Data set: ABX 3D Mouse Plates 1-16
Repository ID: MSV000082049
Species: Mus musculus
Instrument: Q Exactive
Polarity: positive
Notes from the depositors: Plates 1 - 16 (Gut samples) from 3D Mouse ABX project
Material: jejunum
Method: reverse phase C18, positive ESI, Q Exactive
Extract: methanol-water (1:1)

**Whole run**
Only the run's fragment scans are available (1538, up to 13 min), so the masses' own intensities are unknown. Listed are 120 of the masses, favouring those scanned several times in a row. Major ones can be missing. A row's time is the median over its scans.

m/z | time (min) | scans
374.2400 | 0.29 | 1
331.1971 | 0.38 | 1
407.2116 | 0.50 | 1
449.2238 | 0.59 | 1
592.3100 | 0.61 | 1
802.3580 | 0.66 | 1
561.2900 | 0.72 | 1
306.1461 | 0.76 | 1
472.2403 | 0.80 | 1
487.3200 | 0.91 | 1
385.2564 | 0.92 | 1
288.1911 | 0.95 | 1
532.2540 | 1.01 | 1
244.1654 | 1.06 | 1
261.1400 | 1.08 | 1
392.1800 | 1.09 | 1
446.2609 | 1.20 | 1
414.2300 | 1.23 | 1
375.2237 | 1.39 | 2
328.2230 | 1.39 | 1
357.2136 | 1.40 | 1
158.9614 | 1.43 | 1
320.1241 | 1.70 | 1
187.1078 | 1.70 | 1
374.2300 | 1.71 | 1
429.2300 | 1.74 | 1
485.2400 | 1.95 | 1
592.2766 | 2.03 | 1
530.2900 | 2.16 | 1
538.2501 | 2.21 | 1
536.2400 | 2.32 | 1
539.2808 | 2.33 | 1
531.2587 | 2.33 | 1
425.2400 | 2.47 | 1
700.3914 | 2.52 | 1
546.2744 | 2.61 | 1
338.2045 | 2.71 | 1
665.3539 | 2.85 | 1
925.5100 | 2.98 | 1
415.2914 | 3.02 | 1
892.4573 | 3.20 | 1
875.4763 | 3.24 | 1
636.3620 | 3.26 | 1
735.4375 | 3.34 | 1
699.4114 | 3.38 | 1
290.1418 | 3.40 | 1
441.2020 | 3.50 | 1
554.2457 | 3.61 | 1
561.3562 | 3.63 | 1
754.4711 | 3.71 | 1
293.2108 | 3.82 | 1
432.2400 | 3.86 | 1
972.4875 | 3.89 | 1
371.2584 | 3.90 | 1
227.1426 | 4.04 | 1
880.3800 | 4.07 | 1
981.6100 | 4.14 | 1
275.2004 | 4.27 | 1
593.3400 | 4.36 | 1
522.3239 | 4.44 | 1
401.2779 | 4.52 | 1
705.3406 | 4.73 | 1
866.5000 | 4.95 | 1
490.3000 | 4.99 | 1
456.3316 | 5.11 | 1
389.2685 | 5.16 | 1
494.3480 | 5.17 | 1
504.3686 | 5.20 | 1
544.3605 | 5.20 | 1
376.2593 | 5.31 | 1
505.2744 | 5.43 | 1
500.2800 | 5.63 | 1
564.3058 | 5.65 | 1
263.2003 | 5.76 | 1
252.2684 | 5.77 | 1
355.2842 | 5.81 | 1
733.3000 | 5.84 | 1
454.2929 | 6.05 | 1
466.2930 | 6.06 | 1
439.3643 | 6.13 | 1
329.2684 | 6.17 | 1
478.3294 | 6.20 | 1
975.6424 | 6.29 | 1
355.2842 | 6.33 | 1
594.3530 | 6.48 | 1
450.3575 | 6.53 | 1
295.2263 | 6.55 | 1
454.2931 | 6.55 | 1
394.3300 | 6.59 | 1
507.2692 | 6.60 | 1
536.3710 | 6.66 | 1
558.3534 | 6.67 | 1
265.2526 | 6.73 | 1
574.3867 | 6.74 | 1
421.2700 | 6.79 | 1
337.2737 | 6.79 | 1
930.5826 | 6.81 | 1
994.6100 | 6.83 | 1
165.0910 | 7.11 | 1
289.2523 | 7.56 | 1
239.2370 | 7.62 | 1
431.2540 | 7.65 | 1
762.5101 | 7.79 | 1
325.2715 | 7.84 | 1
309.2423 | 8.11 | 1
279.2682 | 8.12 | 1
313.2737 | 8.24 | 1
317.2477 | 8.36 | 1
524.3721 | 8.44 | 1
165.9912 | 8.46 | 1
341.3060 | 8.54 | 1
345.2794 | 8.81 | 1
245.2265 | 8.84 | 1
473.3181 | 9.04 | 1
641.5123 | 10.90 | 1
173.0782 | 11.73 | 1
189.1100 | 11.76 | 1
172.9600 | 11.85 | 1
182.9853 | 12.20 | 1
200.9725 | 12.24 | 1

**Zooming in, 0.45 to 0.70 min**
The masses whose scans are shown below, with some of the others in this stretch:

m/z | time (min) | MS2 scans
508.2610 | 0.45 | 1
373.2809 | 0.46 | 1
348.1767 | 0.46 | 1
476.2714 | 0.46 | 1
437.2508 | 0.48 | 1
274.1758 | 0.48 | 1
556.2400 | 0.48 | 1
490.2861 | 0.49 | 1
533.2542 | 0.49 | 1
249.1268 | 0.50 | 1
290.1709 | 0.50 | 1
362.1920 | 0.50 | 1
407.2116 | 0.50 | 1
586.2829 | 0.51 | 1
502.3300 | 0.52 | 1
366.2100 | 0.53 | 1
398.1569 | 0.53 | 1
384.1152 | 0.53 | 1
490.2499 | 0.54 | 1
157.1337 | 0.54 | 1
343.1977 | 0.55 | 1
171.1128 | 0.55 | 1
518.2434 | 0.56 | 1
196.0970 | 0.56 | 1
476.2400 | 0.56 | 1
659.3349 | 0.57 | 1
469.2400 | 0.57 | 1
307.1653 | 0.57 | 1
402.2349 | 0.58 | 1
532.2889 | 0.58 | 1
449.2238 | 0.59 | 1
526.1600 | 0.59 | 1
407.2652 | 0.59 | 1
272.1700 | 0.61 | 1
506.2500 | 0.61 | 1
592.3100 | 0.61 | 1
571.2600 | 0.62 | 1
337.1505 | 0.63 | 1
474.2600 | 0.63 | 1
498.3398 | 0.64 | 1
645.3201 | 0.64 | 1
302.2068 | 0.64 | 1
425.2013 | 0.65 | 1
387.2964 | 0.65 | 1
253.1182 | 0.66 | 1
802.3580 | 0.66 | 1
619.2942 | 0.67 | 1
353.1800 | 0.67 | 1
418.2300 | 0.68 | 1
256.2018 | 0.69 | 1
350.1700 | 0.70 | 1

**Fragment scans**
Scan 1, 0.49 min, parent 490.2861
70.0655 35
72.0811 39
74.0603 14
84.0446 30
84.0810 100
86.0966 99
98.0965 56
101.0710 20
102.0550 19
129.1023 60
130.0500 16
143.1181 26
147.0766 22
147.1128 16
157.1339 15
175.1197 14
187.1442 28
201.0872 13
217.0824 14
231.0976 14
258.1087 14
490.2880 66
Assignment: C21H40N5O8+; most likely C21H39N5O8 as [M+H]+. No structure assigned. This scan alone may not settle the call. Estimated probability 0.88.
Peak formulas, by exact mass: 490.2880 C21H40N5O8+ precursor; 258.1087 C10H16N3O5+; 231.0976 C9H15N2O5+; 217.0824 C8H13N2O5+; 201.0872 C8H13N2O4+; 187.1442 C9H19N2O2+; 175.1197 C6H15N4O2+; 157.1339 C8H17N2O+; 147.1128 C6H15N2O2+; 147.0766 C5H11N2O3+; 143.1181 C7H15N2O+; 130.0500 C5H8NO3+; 129.1023 C6H13N2O+; 102.0550 C4H8NO2+; 101.0710 C4H9N2O+; 98.0965 C6H12N+; 86.0966 C5H12N+; 84.0810 C5H10N+; 84.0446 C4H6NO+; 74.0603 C3H8NO+; 72.0811 C4H10N+; 70.0655 C4H8N+
Candidates for C21H39N5O8 [M+H]+, with the chance of each: CC(C)CC(N)C(=O)NC(C(=O)NC(CCC(=O)O)C(=O)NC(CCCCN)C(=O)O)C(C)O (in silico) 0.06; CCC(C)C(N)C(=O)NC(C(=O)NC(CCC(=O)O)C(=O)NC(CCCCN)C(=O)O)C(C)O (in silico) 0.04; not listed 0.90

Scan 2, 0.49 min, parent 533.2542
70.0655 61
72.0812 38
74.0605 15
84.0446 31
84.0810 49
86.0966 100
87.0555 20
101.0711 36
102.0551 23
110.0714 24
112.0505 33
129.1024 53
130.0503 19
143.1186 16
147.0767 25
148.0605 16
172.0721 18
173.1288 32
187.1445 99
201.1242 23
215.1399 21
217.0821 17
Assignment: C21H37N6O10+; most likely C21H36N6O10 as [M+H]+. No structure assigned. Estimated probability 0.79.
Peak formulas, by exact mass: 217.0821 C8H13N2O5+; 215.1399 C10H19N2O3+; 201.1242 C9H17N2O3+; 187.1445 C9H19N2O2+; 173.1288 C8H17N2O2+; 172.0721 C6H10N3O3+; 148.0605 C5H10NO4+; 147.0767 C5H11N2O3+; 143.1186 C7H15N2O+; 130.0503 C5H8NO3+; 129.1024 C6H13N2O+; 112.0505 C4H6N3O+; 110.0714 C5H8N3+; 102.0551 C4H8NO2+; 101.0711 C4H9N2O+; 87.0555 C3H7N2O+; 86.0966 C5H12N+; 84.0810 C5H10N+; 84.0446 C4H6NO+; 74.0605 C3H8NO+; 72.0812 C4H10N+; 70.0655 C4H8N+

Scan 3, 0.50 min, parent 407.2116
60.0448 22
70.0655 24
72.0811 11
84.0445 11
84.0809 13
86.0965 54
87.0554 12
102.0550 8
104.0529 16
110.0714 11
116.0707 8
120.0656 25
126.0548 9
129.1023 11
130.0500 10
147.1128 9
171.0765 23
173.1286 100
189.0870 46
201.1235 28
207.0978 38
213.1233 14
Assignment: Fragments with one fitting formula: 173.1286 C8H17N2O2+, 171.0765 C7H11N2O3+, 147.1128 C6H15N2O2+, 130.0500 C5H8NO3+, 129.1023 C6H13N2O+, 126.0548 C6H8NO2+, 120.0656 C4H10NO3+, 116.0707 C5H10NO2+, 110.0714 C5H8N3+, 102.0550 C4H8NO2+, 87.0554 C3H7N2O+, 86.0965 C5H12N+, 84.0809 C5H10N+, 84.0445 C4H6NO+, 72.0811 C4H10N+, 70.0655 C4H8N+, 60.0448 C2H6NO+. Often a marker: 86.0965 (leucine or isoleucine immonium), 70.0655 (proline immonium); isomers are possible.

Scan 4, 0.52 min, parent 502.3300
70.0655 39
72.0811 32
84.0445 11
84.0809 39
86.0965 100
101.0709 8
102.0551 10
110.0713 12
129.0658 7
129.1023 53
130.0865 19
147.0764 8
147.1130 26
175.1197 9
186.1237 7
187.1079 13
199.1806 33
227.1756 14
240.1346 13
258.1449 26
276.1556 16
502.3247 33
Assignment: Fragments with one fitting formula: 147.1130 C6H15N2O2+, 147.0764 C5H11N2O3+, 130.0865 C6H12NO2+, 129.1023 C6H13N2O+, 129.0658 C5H9N2O2+, 110.0713 C5H8N3+, 102.0551 C4H8NO2+, 101.0709 C4H9N2O+, 86.0965 C5H12N+, 84.0809 C5H10N+, 84.0445 C4H6NO+, 72.0811 C4H10N+, 70.0655 C4H8N+. Often a marker: 86.0965 (leucine or isoleucine immonium), 84.0809 (lysine or pipecolate immonium), 70.0655 (proline immonium); isomers are possible. Tentative formulas, best first: C25H48N3O5S+, score 0.10.

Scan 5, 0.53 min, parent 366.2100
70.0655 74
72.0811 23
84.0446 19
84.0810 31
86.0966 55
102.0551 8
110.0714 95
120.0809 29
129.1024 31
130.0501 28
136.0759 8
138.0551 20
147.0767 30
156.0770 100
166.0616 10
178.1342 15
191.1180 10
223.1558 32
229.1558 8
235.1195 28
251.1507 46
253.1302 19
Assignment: Fragments with one fitting formula: 156.0770 C6H10N3O2+, 147.0767 C5H11N2O3+, 138.0551 C7H8NO2+, 136.0759 C8H10NO+, 130.0501 C5H8NO3+, 129.1024 C6H13N2O+, 120.0809 C8H10N+, 110.0714 C5H8N3+, 102.0551 C4H8NO2+, 86.0966 C5H12N+, 84.0810 C5H10N+, 84.0446 C4H6NO+, 72.0811 C4H10N+, 70.0655 C4H8N+. Often a marker: 120.0809 (phenylalanine immonium), 110.0714 (histidine immonium), 86.0966 (leucine or isoleucine immonium); isomers are possible.

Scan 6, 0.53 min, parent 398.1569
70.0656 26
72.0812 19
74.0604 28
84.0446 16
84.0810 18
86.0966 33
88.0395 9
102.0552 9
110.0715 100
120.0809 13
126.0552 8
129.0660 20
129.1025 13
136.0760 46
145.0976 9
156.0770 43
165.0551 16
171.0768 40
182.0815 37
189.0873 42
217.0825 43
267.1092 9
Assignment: Tentatively Thr-Asp-Tyr, CC(O)C(N)C(=O)NC(CC(=O)O)C(=O)NC(Cc1ccc(O)cc1)C(=O)O or a related isomer (C17H23N3O8, [M+H]+). Estimated probability 0.55.
Peak formulas, by exact mass: 217.0825 C8H13N2O5+; 189.0873 C7H13N2O4+; 182.0815 C9H12NO3+; 171.0768 C7H11N2O3+; 165.0551 C9H9O3+; 156.0770 C6H10N3O2+; 145.0976 C6H13N2O2+; 136.0760 C8H10NO+; 129.1025 C6H13N2O+; 129.0660 C5H9N2O2+; 126.0552 C6H8NO2+; 120.0809 C8H10N+; 110.0715 C5H8N3+; 102.0552 C4H8NO2+; 88.0395 C3H6NO2+; 86.0966 C5H12N+; 84.0810 C5H10N+; 84.0446 C4H6NO+; 74.0604 C3H8NO+; 72.0812 C4H10N+; 70.0656 C4H8N+

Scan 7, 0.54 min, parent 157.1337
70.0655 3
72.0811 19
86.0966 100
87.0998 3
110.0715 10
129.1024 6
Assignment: The ion is C8H17N2O+. Estimated probability 0.99.
Peak formulas, by exact mass: 129.1024 C6H13N2O+ (C2H4 lost); 86.0966 C5H12N+ (C3H5NO lost); 72.0811 C4H10N+ (C4H7NO lost)

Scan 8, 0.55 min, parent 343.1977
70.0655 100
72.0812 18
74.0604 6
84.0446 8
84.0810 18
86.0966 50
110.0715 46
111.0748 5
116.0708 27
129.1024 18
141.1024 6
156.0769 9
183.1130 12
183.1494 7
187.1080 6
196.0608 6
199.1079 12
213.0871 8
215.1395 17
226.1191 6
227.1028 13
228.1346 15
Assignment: Tentatively Leu-Asn-Pro, CC(C)CC(N)C(=O)NC(CC(N)=O)C(=O)N1CCCC1C(=O)O or a related isomer (C15H26N4O5, [M+H]+). Estimated probability 0.52.
Peak formulas, by exact mass: 228.1346 C10H18N3O3+; 227.1028 C10H15N2O4+; 226.1191 C10H16N3O3+; 215.1395 C10H19N2O3+; 213.0871 C9H13N2O4+; 199.1079 C9H15N2O3+; 196.0608 C9H10NO4+; 187.1080 C8H15N2O3+; 183.1494 C10H19N2O+; 183.1130 C9H15N2O2+; 156.0769 C6H10N3O2+; 141.1024 C7H13N2O+; 129.1024 C6H13N2O+; 116.0708 C5H10NO2+; 110.0715 C5H8N3+; 86.0966 C5H12N+; 84.0810 C5H10N+; 84.0446 C4H6NO+; 74.0604 C3H8NO+; 72.0812 C4H10N+; 70.0655 C4H8N+
Candidates for C15H26N4O5 [M+H]+, with the chance of each: Leu-Asn-Pro, CC(C)CC(N)C(=O)NC(CC(N)=O)C(=O)N1CCCC1C(=O)O 0.38; Ile-Asn-Pro, CCC(C)C(N)C(=O)NC(CC(N)=O)C(=O)N1CCCC1C(=O)O 0.07; not listed 0.55

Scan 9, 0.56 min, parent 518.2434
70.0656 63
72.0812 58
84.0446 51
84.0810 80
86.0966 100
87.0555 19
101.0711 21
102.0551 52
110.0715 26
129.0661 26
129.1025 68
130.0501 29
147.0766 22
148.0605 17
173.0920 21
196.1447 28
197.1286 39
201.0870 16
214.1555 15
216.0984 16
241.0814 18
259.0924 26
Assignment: Ion formula probably C21H36N5O10+. Estimated probability 0.53.
Peak formulas, by exact mass: 259.0924 C10H15N2O6+; 241.0814 C10H13N2O5+; 216.0984 C8H14N3O4+; 214.1555 C10H20N3O2+; 201.0870 C8H13N2O4+; 197.1286 C10H17N2O2+; 196.1447 C10H18N3O+; 173.0920 C7H13N2O3+; 148.0605 C5H10NO4+; 147.0766 C5H11N2O3+; 130.0501 C5H8NO3+; 129.1025 C6H13N2O+; 129.0661 C5H9N2O2+; 110.0715 C5H8N3+; 102.0551 C4H8NO2+; 101.0711 C4H9N2O+; 87.0555 C3H7N2O+; 86.0966 C5H12N+; 84.0810 C5H10N+; 84.0446 C4H6NO+; 72.0812 C4H10N+; 70.0656 C4H8N+

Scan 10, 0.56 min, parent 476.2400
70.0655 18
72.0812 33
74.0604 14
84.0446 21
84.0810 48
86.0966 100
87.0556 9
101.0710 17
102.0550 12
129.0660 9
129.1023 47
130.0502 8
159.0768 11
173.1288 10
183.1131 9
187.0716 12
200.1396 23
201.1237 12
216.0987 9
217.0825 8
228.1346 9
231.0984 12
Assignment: Fragments with one fitting formula: 173.1288 C8H17N2O2+, 159.0768 C6H11N2O3+, 130.0502 C5H8NO3+, 129.1023 C6H13N2O+, 129.0660 C5H9N2O2+, 102.0550 C4H8NO2+, 101.0710 C4H9N2O+, 87.0556 C3H7N2O+, 86.0966 C5H12N+, 84.0810 C5H10N+, 84.0446 C4H6NO+, 74.0604 C3H8NO+, 72.0812 C4H10N+, 70.0655 C4H8N+. Often a marker: 86.0966 (leucine or isoleucine immonium), 84.0810 (lysine or pipecolate immonium), 84.0446 (glutamate or glutamine fragment); isomers are possible. Tentative formulas, best first: C24H34N3O7+, score 0.08.

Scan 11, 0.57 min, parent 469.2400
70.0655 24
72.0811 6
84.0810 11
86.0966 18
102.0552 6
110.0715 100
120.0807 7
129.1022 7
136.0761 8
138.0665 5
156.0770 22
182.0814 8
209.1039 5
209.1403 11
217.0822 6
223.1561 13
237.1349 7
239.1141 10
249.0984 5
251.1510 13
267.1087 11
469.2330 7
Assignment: C20H33N6O7+; most likely C20H32N6O7 as [M+H]+. No structure assigned. This scan alone may not settle the call. Estimated probability 0.92.
Peak formulas, by exact mass: 267.1087 C11H15N4O4+; 251.1510 C12H19N4O2+; 249.0984 C11H13N4O3+; 239.1141 C10H15N4O3+; 237.1349 C11H17N4O2+; 223.1561 C11H19N4O+; 217.0822 C8H13N2O5+; 209.1403 C10H17N4O+; 209.1039 C9H13N4O2+; 182.0814 C9H12NO3+; 156.0770 C6H10N3O2+; 138.0665 C6H8N3O+; 136.0761 C8H10NO+; 129.1022 C6H13N2O+; 120.0807 C8H10N+; 110.0715 C5H8N3+; 102.0552 C4H8NO2+; 86.0966 C5H12N+; 84.0810 C5H10N+; 72.0811 C4H10N+; 70.0655 C4H8N+
Candidates for C20H32N6O7 [M+H]+, with the chance of each: CC(C)CC(NC(=O)C(C)NC(=O)C(CCC(=O)O)NC(=O)C(N)Cc1cnc[nH]1)C(=O)O (in silico) 0.10; CCC(C)C(NC(=O)C(C)NC(=O)C(CCC(=O)O)NC(=O)C(N)Cc1cnc[nH]1)C(=O)O (in silico) 0.06; not listed 0.84

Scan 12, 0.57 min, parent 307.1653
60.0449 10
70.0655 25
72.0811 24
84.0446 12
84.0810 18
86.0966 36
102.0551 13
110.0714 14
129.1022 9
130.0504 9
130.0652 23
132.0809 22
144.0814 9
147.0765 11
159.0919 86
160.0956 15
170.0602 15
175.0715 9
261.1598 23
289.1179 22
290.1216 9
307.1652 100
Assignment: The ion is C16H23N2O4+. This scan alone may not settle the call. Estimated probability 0.94.
Peak formulas, by exact mass: 307.1652 C16H23N2O4+ precursor; 261.1598 C15H21N2O2+ (CH2O2 lost); 175.0715 C6H11N2O4+; 159.0919 C10H11N2+; 147.0765 C5H11N2O3+; 144.0814 C10H10N+; 132.0809 C9H10N+; 130.0652 C9H8N+; 130.0504 C5H8NO3+; 129.1022 C6H13N2O+; 102.0551 C4H8NO2+; 86.0966 C5H12N+; 84.0810 C5H10N+; 84.0446 C4H6NO+; 72.0811 C4H10N+; 70.0655 C4H8N+; 60.0449 C2H6NO+

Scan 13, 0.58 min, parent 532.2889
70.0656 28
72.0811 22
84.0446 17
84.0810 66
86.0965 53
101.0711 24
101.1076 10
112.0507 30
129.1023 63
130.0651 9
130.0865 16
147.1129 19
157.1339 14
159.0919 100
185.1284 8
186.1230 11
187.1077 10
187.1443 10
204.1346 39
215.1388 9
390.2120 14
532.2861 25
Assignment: Ion formula probably C25H38N7O6+. Estimated probability 0.55.
Peak formulas, by exact mass: 532.2861 C25H38N7O6+ precursor; 215.1388 C10H19N2O3+; 204.1346 C8H18N3O3+; 187.1443 C9H19N2O2+; 187.1077 C8H15N2O3+; 186.1230 C8H16N3O2+; 185.1284 C9H17N2O2+; 159.0919 C10H11N2+; 157.1339 C8H17N2O+; 147.1129 C6H15N2O2+; 130.0865 C6H12NO2+; 130.0651 C9H8N+; 129.1023 C6H13N2O+; 112.0507 C4H6N3O+; 101.1076 C5H13N2+; 101.0711 C4H9N2O+; 86.0965 C5H12N+; 84.0810 C5H10N+; 84.0446 C4H6NO+; 72.0811 C4H10N+; 70.0656 C4H8N+
Candidates for C25H37N7O6 [M+H]+, with the chance of each: CC(N)C(=O)NC(C)C(=O)NC(Cc1c[nH]c2ccccc12)C(=O)NCC(=O)NC(CCCCN)C(=O)O 0.17; not listed 0.83

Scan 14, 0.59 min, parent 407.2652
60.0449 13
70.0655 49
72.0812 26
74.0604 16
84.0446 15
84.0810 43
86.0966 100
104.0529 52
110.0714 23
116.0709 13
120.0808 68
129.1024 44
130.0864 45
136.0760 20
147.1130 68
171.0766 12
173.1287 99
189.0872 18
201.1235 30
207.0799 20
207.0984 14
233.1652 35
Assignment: C21H35N4O4+; most likely C21H34N4O4 as [M+H]+. No structure assigned. Estimated probability 0.96.
Peak formulas, by exact mass: 233.1652 C14H21N2O+; 207.0799 C15H11O+; 201.1235 C9H17N2O3+; 189.0872 C7H13N2O4+; 173.1287 C8H17N2O2+; 171.0766 C7H11N2O3+; 147.1130 C6H15N2O2+; 136.0760 C8H10NO+; 130.0864 C6H12NO2+; 129.1024 C6H13N2O+; 120.0808 C8H10N+; 116.0709 C5H10NO2+; 110.0714 C5H8N3+; 86.0966 C5H12N+; 84.0810 C5H10N+; 84.0446 C4H6NO+; 74.0604 C3H8NO+; 72.0812 C4H10N+; 70.0655 C4H8N+; 60.0449 C2H6NO+
Candidates for C21H34N4O4 [M+H]+, with the chance of each: phenylalanylleucyllysine, CC(C)CC(NC(=O)C(N)Cc1ccccc1)C(=O)NC(CCCCN)C(=O)O 0.19; FIK, CCC(C)C(NC(=O)C(N)Cc1ccccc1)C(=O)NC(CCCCN)C(=O)O 0.13; leucylphenylalanyllysine, CC(C)CC(N)C(=O)NC(Cc1ccccc1)C(=O)NC(CCCCN)C(=O)O 0.03; not listed 0.65

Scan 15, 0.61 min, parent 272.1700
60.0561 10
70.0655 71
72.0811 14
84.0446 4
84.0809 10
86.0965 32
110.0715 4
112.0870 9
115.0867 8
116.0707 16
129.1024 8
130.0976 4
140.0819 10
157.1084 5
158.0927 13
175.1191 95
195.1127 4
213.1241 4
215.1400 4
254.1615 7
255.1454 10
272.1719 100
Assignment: Fragments with one fitting formula: 158.0927 C6H12N3O2+, 157.1084 C6H13N4O+, 140.0819 C6H10N3O+, 129.1024 C6H13N2O+, 115.0867 C5H11N2O+, 112.0870 C5H10N3+, 72.0811 C4H10N+, 70.0655 C4H8N+. Often a marker: 70.0655 (proline immonium); isomers are possible.

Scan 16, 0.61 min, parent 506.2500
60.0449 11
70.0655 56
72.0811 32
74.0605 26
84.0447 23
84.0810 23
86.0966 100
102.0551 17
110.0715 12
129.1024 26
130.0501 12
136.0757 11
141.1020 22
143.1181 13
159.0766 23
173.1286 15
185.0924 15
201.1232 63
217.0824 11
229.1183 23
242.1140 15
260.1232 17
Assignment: Tentative formulas, best first: C25H36N3O8+, score 0.51. If right, neutral C25H35N3O8, [M+H]+. Under C25H36N3O8+: fragments: 242.1140 C10H16N3O4+, 229.1183 C10H17N2O4+, 217.0824 C8H13N2O5+, 201.1232 C9H17N2O3+, 185.0924 C8H13N2O3+, 173.1286 C8H17N2O2+, 159.0766 C6H11N2O3+, 143.1181 C7H15N2O+, 141.1020 C7H13N2O+, 136.0757 C8H10NO+, 130.0501 C5H8NO3+, 129.1024 C6H13N2O+, 110.0715 C5H8N3+, 102.0551 C4H8NO2+, 86.0966 C5H12N+, 84.0810 C5H10N+, 84.0447 C4H6NO+, 74.0605 C3H8NO+, 72.0811 C4H10N+, 70.0655 C4H8N+, 60.0449 C2H6NO+.

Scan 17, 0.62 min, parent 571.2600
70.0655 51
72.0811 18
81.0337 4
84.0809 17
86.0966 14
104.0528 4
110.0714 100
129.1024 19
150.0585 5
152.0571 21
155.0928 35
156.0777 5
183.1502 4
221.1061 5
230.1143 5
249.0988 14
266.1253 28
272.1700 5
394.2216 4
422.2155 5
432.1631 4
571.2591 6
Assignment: Fragments with one fitting formula: 155.0928 C6H11N4O+, 129.1024 C6H13N2O+, 110.0714 C5H8N3+, 86.0966 C5H12N+, 84.0809 C5H10N+, 72.0811 C4H10N+, 70.0655 C4H8N+. Often a marker: 110.0714 (histidine immonium), 84.0809 (lysine or pipecolate immonium), 70.0655 (proline immonium); isomers are possible.

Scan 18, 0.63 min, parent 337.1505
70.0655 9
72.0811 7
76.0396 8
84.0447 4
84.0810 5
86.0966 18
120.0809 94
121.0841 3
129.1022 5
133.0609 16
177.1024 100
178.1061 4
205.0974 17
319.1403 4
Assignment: Tentatively NCC(=O)NC(Cc1ccccc1)C(=O)NCC(=O)NCC(=O)O or a related isomer (C15H20N4O5, [M+H]+). Estimated probability 0.52.
Peak formulas, by exact mass: 319.1403 C15H19N4O4+ (H2O lost); 205.0974 C11H13N2O2+; 177.1024 C10H13N2O+; 133.0609 C4H9N2O3+; 129.1022 C6H13N2O+; 120.0809 C8H10N+; 86.0966 C5H12N+; 84.0810 C5H10N+; 76.0396 C2H6NO2+; 72.0811 C4H10N+; 70.0655 C4H8N+

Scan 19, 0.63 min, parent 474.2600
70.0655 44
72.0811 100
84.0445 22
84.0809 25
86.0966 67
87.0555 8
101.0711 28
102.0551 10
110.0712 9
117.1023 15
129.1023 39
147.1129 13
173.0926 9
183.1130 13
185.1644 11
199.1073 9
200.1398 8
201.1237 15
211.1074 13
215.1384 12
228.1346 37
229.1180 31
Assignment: Fragments with one fitting formula: 173.0926 C7H13N2O3+, 147.1129 C6H15N2O2+, 129.1023 C6H13N2O+, 117.1023 C5H13N2O+, 110.0712 C5H8N3+, 102.0551 C4H8NO2+, 101.0711 C4H9N2O+, 87.0555 C3H7N2O+, 86.0966 C5H12N+, 84.0809 C5H10N+, 84.0445 C4H6NO+, 72.0811 C4H10N+, 70.0655 C4H8N+. Often a marker: 86.0966 (leucine or isoleucine immonium), 84.0809 (lysine or pipecolate immonium), 84.0445 (glutamate or glutamine fragment); isomers are possible. Tentative formulas, best first: C25H36N3O6+, score 0.49.

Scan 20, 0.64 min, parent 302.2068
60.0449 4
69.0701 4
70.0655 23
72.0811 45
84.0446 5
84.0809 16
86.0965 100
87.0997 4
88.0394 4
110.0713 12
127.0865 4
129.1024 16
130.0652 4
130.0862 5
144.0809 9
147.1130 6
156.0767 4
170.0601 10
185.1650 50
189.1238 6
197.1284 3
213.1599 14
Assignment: Tentatively Ile-Val-Ala, CCC(C)C(N)C(=O)NC(C(=O)NC(C)C(=O)O)C(C)C or a related isomer (C14H27N3O4, [M+H]+). Estimated probability 0.50.
Peak formulas, by exact mass: 213.1599 C11H21N2O2+ (C3H7NO2 lost); 189.1238 C8H17N2O3+; 185.1650 C10H21N2O+; 156.0767 C6H10N3O2+; 147.1130 C6H15N2O2+; 144.0809 C10H10N+; 130.0862 C6H12NO2+; 130.0652 C9H8N+; 129.1024 C6H13N2O+; 110.0713 C5H8N3+; 88.0394 C3H6NO2+; 86.0965 C5H12N+; 84.0809 C5H10N+; 84.0446 C4H6NO+; 72.0811 C4H10N+; 70.0655 C4H8N+; 60.0449 C2H6NO+
Candidates for C14H27N3O4 [M+H]+, with the chance of each: Ile-Val-Ala, CCC(C)C(N)C(=O)NC(C(=O)NC(C)C(=O)O)C(C)C 0.24; Val-Ile-Ala, CCC(C)C(NC(=O)C(N)C(C)C)C(=O)NC(C)C(=O)O 0.04; Leu-Val-Ala, CC(C)CC(N)C(=O)NC(C(=O)NC(C)C(=O)O)C(C)C 0.03; not listed 0.69

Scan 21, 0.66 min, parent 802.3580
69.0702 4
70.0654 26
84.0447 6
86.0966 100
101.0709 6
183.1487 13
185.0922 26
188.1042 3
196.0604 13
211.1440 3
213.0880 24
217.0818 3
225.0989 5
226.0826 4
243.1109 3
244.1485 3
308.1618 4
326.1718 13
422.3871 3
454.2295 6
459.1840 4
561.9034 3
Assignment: C32H52N9O15+; most likely C32H51N9O15 as [M+H]+. No structure assigned. Estimated probability 0.74.
Peak formulas, by exact mass: 226.0826 C9H12N3O4+; 225.0989 C9H13N4O3+; 196.0604 C9H10NO4+; 185.0922 C8H13N2O3+; 183.1487 C10H19N2O+; 101.0709 C4H9N2O+; 86.0966 C5H12N+; 84.0447 C4H6NO+; 70.0654 C4H8N+
Candidates for C32H51N9O15 [M+H]+, with the chance of each: CCC(C)C(NC(=O)C1CCCN1C(=O)C(N)CC(=O)O)C(=O)NC(CCC(N)=O)C(=O)NC(CC(N)=O)C(=O)NC(C(=O)NC(CC(=O)O)C(=O)O)C(C)O (in silico) 0.17; not listed 0.83

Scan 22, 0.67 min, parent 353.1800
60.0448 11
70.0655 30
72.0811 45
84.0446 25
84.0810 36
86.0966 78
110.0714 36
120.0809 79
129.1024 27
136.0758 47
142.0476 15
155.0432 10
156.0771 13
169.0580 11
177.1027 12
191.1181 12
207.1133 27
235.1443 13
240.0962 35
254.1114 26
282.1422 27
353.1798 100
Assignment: Fragments with one fitting formula: 156.0771 C6H10N3O2+, 136.0758 C8H10NO+, 129.1024 C6H13N2O+, 120.0809 C8H10N+, 110.0714 C5H8N3+, 86.0966 C5H12N+, 84.0810 C5H10N+, 84.0446 C4H6NO+, 72.0811 C4H10N+, 70.0655 C4H8N+, 60.0448 C2H6NO+. Often a marker: 136.0758 (tyrosine immonium), 120.0809 (phenylalanine immonium), 110.0714 (histidine immonium); isomers are possible.

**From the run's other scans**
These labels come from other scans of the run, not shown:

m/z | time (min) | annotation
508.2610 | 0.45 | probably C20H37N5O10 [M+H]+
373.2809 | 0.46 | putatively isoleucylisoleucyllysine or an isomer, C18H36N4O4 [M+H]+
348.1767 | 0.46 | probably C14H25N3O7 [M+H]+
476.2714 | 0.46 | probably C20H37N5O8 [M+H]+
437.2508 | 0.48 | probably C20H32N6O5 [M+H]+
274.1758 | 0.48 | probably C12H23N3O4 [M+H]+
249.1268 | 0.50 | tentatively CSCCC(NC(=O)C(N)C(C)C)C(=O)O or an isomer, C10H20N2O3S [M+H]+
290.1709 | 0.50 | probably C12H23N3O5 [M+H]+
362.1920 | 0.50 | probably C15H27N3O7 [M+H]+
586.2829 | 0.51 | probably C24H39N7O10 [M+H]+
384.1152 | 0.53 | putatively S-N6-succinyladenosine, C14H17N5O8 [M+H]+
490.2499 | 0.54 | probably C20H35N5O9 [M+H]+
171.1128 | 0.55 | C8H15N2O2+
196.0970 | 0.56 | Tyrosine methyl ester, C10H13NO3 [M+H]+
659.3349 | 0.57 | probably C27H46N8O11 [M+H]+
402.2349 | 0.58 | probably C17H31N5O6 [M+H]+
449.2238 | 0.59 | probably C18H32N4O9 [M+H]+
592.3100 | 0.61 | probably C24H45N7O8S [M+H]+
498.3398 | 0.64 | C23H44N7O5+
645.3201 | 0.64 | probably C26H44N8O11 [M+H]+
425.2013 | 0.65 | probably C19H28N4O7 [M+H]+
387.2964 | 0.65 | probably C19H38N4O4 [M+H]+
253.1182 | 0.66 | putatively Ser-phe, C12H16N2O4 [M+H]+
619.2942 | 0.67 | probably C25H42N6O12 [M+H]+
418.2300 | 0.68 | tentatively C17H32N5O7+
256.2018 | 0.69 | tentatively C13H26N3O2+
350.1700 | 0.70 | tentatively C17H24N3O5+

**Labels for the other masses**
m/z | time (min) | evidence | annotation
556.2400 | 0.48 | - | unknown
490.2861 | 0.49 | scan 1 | probably C21H39N5O8 [M+H]+
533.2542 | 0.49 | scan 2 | probably C21H36N6O10 [M+H]+
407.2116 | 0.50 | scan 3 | unknown
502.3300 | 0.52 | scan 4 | unknown
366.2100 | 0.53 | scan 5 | unknown
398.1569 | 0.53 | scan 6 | tentatively Thr-Asp-Tyr or an isomer, C17H23N3O8 [M+H]+
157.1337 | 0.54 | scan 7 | C8H17N2O+
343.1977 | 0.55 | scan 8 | tentatively Leu-Asn-Pro or an isomer, C15H26N4O5 [M+H]+
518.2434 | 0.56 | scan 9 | tentatively C21H36N5O10+
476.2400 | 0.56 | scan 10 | unknown
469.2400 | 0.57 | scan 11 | probably C20H32N6O7 [M+H]+
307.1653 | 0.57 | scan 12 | probably C16H23N2O4+
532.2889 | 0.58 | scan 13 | tentatively C25H38N7O6+
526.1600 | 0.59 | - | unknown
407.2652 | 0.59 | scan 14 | probably C21H34N4O4 [M+H]+
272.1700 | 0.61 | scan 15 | unknown
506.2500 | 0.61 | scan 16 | unknown
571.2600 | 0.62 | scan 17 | unknown
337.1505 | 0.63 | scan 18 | tentatively NCC(=O)NC(Cc1ccccc1)C(=O)NCC(=O)NCC(=O)O or an isomer, C15H20N4O5 [M+H]+
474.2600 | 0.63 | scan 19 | unknown
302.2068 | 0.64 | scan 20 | tentatively Ile-Val-Ala or an isomer, C14H27N3O4 [M+H]+
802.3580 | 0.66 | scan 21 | probably C32H51N9O15 [M+H]+
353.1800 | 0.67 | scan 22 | unknown